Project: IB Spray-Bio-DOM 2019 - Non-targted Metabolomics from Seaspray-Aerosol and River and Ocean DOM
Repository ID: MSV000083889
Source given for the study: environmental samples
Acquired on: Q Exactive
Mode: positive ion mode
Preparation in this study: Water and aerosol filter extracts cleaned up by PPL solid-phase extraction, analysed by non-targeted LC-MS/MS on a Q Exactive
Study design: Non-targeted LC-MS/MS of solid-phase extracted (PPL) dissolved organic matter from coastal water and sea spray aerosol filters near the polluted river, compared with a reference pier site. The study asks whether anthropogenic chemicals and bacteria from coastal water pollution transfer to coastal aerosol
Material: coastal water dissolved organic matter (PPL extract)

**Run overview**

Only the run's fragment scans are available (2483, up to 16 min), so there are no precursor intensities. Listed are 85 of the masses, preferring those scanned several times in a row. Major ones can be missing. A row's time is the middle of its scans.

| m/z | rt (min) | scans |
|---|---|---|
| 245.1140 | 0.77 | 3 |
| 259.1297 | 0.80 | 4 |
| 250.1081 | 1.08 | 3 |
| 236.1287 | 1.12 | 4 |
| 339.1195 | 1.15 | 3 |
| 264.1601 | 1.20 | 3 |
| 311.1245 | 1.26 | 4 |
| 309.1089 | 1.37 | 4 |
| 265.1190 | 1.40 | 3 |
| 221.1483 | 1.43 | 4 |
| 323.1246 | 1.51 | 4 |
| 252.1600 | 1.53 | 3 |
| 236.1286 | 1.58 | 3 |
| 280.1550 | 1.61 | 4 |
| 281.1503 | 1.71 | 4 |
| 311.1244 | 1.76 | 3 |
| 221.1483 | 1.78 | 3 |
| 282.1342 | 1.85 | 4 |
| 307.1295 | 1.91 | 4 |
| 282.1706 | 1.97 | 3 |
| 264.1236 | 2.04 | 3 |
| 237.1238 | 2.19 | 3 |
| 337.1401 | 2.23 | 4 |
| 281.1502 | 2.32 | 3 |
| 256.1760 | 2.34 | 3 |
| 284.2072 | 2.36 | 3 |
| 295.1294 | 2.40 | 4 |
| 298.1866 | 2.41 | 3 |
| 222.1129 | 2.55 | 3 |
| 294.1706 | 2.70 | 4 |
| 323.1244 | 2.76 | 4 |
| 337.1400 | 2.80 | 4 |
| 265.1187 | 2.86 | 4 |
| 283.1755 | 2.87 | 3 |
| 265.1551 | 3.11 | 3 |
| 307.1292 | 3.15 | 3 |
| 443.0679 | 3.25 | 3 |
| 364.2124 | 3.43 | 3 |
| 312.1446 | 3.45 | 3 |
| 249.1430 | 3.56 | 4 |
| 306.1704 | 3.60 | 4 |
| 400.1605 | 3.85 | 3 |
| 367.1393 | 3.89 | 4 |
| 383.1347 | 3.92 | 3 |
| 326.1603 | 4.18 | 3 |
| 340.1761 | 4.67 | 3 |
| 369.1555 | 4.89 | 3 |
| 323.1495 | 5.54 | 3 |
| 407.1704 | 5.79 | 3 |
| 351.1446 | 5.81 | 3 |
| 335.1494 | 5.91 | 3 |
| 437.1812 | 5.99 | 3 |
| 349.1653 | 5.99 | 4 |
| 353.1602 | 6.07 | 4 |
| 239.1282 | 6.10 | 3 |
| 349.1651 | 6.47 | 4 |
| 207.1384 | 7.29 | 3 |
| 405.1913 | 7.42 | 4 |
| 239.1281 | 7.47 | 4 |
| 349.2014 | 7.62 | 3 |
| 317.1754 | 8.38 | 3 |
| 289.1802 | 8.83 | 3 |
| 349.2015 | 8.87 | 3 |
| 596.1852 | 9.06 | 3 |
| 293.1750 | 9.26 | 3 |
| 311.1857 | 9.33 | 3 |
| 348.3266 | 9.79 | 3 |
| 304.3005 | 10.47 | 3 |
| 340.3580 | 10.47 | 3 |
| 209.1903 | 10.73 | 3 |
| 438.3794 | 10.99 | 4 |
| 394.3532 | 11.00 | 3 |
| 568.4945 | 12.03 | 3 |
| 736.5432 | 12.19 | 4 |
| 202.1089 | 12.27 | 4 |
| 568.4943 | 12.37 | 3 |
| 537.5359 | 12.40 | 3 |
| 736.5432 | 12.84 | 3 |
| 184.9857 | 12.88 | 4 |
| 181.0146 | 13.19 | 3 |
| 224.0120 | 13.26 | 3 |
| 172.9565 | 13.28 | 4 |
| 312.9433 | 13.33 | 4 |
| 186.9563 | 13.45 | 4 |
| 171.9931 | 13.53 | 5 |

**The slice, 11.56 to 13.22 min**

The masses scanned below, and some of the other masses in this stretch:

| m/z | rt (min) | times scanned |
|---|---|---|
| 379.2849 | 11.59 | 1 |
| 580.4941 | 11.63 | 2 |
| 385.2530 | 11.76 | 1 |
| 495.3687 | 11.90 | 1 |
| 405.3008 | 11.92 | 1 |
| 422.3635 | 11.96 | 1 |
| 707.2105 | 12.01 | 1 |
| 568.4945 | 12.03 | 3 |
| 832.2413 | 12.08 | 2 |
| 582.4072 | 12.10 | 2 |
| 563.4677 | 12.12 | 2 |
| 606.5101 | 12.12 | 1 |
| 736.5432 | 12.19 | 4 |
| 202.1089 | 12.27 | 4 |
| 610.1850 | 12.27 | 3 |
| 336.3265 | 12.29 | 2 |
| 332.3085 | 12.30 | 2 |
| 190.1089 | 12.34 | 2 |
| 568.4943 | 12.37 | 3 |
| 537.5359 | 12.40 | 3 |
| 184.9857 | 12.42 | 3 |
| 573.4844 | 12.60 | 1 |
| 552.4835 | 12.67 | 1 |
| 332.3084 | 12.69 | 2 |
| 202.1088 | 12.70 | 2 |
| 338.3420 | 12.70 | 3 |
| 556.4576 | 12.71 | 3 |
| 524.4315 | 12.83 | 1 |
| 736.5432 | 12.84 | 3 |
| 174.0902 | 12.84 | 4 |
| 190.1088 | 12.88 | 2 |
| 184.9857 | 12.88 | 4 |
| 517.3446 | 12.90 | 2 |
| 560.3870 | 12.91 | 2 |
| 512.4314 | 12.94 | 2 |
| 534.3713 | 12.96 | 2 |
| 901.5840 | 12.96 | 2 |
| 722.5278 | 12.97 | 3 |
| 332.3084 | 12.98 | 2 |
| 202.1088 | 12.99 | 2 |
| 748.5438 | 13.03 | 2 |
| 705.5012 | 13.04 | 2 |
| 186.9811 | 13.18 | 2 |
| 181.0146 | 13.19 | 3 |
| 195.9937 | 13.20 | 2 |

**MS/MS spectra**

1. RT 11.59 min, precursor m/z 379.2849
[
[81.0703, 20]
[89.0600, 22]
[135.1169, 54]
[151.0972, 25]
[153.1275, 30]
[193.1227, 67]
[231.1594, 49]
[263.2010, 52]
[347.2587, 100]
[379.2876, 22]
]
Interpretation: The ion is C23H39O4+.
Peak assignments: 379.2876: C23H39O4+ (precursor); 347.2587: C22H35O3+; 263.2010: C17H27O2+; 231.1594: C12H23O4+; 193.1227: C12H17O2+; 153.1275: C10H17O+; 151.0972: C6H15O4+; 135.1169: C10H15+; 81.0703: C6H9+

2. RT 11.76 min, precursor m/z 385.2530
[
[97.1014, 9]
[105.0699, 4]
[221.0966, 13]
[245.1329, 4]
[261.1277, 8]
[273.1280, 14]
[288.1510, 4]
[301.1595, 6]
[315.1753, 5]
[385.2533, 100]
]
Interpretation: Precursor ion composition C28H33O+; no structure assigned.
Peak assignments: 385.2533: C28H33O+ (precursor); 315.1753: C23H23O+; 301.1595: C22H21O+; 288.1510: C21H20O+•; 273.1280: C20H17O+; 261.1277: C19H17O+; 245.1329: C19H17+; 221.0966: C16H13O+; 105.0699: C8H9+; 97.1014: C7H13+

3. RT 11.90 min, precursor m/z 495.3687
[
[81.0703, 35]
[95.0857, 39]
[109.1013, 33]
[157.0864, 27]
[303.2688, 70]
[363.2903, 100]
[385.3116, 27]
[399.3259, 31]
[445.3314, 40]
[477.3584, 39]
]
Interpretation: C29H51O6+; most likely C29H50O6 as [M+H]+. No structure assigned.
Peak assignments: 477.3584: C29H49O5+; 445.3314: C28H45O4+; 399.3259: C27H43O2+; 385.3116: C26H41O2+; 363.2903: C23H39O3+; 303.2688: C21H35O+; 157.0864: C8H13O3+; 109.1013: C8H13+; 95.0857: C7H11+; 81.0703: C6H9+

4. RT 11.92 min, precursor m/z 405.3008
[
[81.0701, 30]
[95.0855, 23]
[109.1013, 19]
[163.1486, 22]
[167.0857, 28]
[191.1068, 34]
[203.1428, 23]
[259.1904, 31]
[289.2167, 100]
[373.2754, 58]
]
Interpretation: The ion is C25H41O4+.
Peak assignments: 373.2754: C24H37O3+; 289.2167: C19H29O2+; 259.1904: C14H27O4+; 203.1428: C14H19O+; 191.1068: C12H15O2+; 167.0857: C13H11+; 163.1486: C12H19+; 109.1013: C8H13+; 95.0855: C7H11+; 81.0701: C6H9+

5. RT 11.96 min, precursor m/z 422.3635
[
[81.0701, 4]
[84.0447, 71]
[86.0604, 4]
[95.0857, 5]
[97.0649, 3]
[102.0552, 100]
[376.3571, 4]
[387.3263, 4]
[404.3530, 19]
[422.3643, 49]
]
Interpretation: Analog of FA 22:1 amide of threonine; mass difference -18.0106, -H2O. That gives C26H48NO3+. Likely change: water lost: an anhydro form, or an in-source dehydration ion of the same compound. The scaffold is a hypothesis.
Peak assignments: 422.3643: C26H48NO3+ (precursor); 404.3530: C26H46NO2+; 376.3571: C25H46NO+; 102.0552: C4H8NO2+; 95.0857: C7H11+; 84.0447: C4H6NO+; 81.0701: C6H9+

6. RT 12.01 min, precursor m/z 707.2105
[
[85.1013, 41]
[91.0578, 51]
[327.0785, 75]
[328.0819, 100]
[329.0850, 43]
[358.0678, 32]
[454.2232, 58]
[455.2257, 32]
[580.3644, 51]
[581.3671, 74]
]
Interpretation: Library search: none. No formula scored well. Fragments with one fitting formula: 85.1013 C6H13+.

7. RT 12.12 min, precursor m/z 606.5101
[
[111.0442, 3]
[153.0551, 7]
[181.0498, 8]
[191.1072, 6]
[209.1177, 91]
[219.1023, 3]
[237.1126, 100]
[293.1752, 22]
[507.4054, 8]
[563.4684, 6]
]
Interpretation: Best ion formula, uncertain: C37H68NO5+.
Peak assignments: 563.4684: C35H63O5+; 507.4054: C31H55O5+; 293.1752: C17H25O4+; 237.1126: C13H17O4+; 209.1177: C12H17O3+; 191.1072: C12H15O2+; 181.0498: C9H9O4+; 153.0551: C8H9O3+

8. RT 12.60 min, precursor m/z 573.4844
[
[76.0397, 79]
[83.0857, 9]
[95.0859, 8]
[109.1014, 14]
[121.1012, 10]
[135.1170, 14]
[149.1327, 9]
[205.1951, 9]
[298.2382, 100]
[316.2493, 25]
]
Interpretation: The ion is C32H65N2O6+. Class: Carboxylic acids and derivatives.
Peak assignments: 316.2493: C17H34NO4+; 298.2382: C17H32NO3+; 205.1951: C15H25+; 149.1327: C11H17+; 135.1170: C10H15+; 121.1012: C9H13+; 109.1014: C8H13+; 95.0859: C7H11+; 83.0857: C6H11+; 76.0397: C2H6NO2+

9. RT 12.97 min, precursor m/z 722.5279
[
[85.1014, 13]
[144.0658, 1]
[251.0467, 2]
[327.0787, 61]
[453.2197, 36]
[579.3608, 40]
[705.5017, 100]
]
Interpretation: Best ion formula, uncertain: C45H73NO4P+.
Peak assignments: 705.5017: C45H70O4P+; 579.3608: C36H52O4P+; 453.2197: C27H34O4P+; 327.0787: C18H16O4P+; 85.1014: C6H13+
Structure candidates for C45H69O4P [M+NH4]+, most likely first: tris(4-nonylphenyl) phosphate, CCCCCCCCCc1ccc(OP(=O)(Oc2ccc(CCCCCCCCC)cc2)Oc2ccc(CCCCCCCCC)cc2)cc1 (20%); tris(2-nonylphenyl) phosphate, CCCCCCCCCc1ccccc1OP(=O)(Oc1ccccc1CCCCCCCCC)Oc1ccccc1CCCCCCCCC (5%); (3-nonylphenyl) bis(4-nonylphenyl) phosphate, CCCCCCCCCc1ccc(OP(=O)(Oc2ccc(CCCCCCCCC)cc2)Oc2cccc(CCCCCCCCC)c2)cc1 (3%); CC(C)CCCCCCc1ccc(OP(=O)(Oc2ccc(CCCCCCC(C)C)cc2)Oc2ccc(CCCCCCC(C)C)cc2)cc1 (in silico) (3%); something else (69%)

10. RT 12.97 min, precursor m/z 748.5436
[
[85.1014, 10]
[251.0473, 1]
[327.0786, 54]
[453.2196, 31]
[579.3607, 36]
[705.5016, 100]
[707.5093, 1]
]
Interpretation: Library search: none. Tentative formulas, best first: C47H75NO4P+ 0.17. Fragments with one fitting formula: 85.1014 C6H13+.

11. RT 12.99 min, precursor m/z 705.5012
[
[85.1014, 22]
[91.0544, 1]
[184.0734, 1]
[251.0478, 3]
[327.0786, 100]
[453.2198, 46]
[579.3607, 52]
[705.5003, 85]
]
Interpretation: Best ion formula, uncertain: C45H70O4P+.
Peak assignments: 705.5003: C45H70O4P+ (precursor); 579.3607: C36H52O4P+; 453.2198: C27H34O4P+; 327.0786: C18H16O4P+; 85.1014: C6H13+
Structure candidates for C45H69O4P [M+H]+, most likely first: tris(2-nonylphenyl) phosphate, CCCCCCCCCc1ccccc1OP(=O)(Oc1ccccc1CCCCCCCCC)Oc1ccccc1CCCCCCCCC (9%); tris[2-(7-methyloctyl)phenyl] phosphate, CC(C)CCCCCCc1ccccc1OP(=O)(Oc1ccccc1CCCCCCC(C)C)Oc1ccccc1CCCCCCC(C)C (7%); tris(4-nonylphenyl) phosphate, CCCCCCCCCc1ccc(OP(=O)(Oc2ccc(CCCCCCCCC)cc2)Oc2ccc(CCCCCCCCC)cc2)cc1 (7%); CCCCCCC(C)(C)c1ccc(OP(=O)(Oc2ccc(C(C)(C)CCCCCC)cc2)Oc2ccc(C(C)(C)CCCCCC)cc2)cc1 (in silico) (4%); something else (73%)

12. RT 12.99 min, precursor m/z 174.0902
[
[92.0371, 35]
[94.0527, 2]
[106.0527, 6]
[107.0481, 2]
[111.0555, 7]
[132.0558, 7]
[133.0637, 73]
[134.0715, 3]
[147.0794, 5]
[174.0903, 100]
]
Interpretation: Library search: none. No formula scored well. Fragments with one fitting formula: 132.0558 C7H6N3+.

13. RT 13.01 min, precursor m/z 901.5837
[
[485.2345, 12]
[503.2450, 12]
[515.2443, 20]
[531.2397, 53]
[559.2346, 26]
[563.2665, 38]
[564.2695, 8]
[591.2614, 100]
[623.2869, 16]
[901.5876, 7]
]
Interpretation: C56H77N4O6+; most likely C56H76N4O6 as [M+H]+. No structure assigned.
Peak assignments: 901.5876: C56H77N4O6+ (precursor); 623.2869: C36H39N4O6+; 591.2614: C35H35N4O5+; 563.2665: C34H35N4O4+; 559.2346: C34H31N4O4+; 531.2397: C33H31N4O3+

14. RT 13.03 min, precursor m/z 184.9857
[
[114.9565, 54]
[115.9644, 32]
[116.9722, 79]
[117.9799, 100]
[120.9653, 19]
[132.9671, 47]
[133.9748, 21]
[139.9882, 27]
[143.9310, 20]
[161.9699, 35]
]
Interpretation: Reads as inorganic or metal-containing ion.

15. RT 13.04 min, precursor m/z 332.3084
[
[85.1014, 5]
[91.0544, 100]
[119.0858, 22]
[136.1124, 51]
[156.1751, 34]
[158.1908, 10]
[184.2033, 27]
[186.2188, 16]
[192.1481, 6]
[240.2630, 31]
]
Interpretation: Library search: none. Tentative formulas, best first: C20H43ClN+ 0.20. Fragments with one fitting formula: 158.1908 C10H24N+, 156.1751 C10H22N+, 119.0858 C9H11+, 91.0544 C7H7+, 85.1014 C6H13+.

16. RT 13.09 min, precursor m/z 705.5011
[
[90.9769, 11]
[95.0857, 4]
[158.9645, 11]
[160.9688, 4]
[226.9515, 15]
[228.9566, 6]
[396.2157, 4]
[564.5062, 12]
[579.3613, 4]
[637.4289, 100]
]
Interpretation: Best ion formula, uncertain: C45H70O4P+. A better scan would help confirm this. Much of the strong signal is not assigned to this ion.

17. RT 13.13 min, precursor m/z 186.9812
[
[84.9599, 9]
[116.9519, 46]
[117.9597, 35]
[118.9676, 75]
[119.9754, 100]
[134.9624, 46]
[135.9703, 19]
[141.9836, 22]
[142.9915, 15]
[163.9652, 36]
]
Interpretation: Reads as inorganic or metal-containing ion.

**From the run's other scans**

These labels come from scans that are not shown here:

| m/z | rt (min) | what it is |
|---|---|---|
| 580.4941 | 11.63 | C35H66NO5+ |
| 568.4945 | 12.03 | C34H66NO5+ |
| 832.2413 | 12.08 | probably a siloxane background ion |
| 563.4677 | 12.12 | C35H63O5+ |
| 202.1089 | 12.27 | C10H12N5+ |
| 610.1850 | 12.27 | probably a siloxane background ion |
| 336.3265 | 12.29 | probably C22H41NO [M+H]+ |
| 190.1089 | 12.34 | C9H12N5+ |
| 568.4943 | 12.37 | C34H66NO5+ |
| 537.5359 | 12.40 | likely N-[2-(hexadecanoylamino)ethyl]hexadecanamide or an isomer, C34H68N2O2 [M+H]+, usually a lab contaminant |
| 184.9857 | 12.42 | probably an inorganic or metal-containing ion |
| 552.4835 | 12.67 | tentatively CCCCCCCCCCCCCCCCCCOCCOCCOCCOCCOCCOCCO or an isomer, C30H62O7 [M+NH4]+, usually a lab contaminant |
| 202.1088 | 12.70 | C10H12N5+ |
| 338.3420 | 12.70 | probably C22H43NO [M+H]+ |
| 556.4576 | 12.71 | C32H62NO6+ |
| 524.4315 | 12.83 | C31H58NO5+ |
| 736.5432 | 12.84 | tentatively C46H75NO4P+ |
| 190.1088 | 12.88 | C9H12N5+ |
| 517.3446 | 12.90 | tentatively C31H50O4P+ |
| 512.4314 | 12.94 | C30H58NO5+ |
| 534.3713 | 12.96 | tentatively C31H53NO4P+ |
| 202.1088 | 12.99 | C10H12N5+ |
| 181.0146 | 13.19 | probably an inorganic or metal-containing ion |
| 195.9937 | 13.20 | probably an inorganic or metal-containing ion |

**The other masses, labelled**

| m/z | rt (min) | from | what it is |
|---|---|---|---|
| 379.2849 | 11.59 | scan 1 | C23H39O4+ |
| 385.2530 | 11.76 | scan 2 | C28H33O+ |
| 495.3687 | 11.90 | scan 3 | probably C29H50O6 [M+H]+ |
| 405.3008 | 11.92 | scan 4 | C25H41O4+ |
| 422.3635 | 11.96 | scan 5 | C26H48NO3+ |
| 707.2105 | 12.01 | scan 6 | unlabelled |
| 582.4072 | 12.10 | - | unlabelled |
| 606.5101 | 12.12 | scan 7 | tentatively C37H68NO5+ |
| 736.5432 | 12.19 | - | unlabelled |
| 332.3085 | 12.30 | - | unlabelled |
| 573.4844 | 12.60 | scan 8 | C32H65N2O6+ |
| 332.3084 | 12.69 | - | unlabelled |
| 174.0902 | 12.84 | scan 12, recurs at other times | unlabelled (perhaps background, or a peak's tail) |
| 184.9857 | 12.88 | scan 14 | probably an inorganic or metal-containing ion |
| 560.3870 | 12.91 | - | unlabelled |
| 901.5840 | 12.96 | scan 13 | probably C56H76N4O6 [M+H]+ |
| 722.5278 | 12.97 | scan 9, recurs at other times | tentatively C45H73NO4P+ (perhaps background, or a peak's tail) |
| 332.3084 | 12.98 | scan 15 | unlabelled |
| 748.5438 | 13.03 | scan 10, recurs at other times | unlabelled (perhaps background, or a peak's tail) |
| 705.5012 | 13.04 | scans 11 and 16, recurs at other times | tentatively C45H70O4P+ (perhaps background, or a peak's tail) |
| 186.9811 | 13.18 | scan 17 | probably an inorganic or metal-containing ion |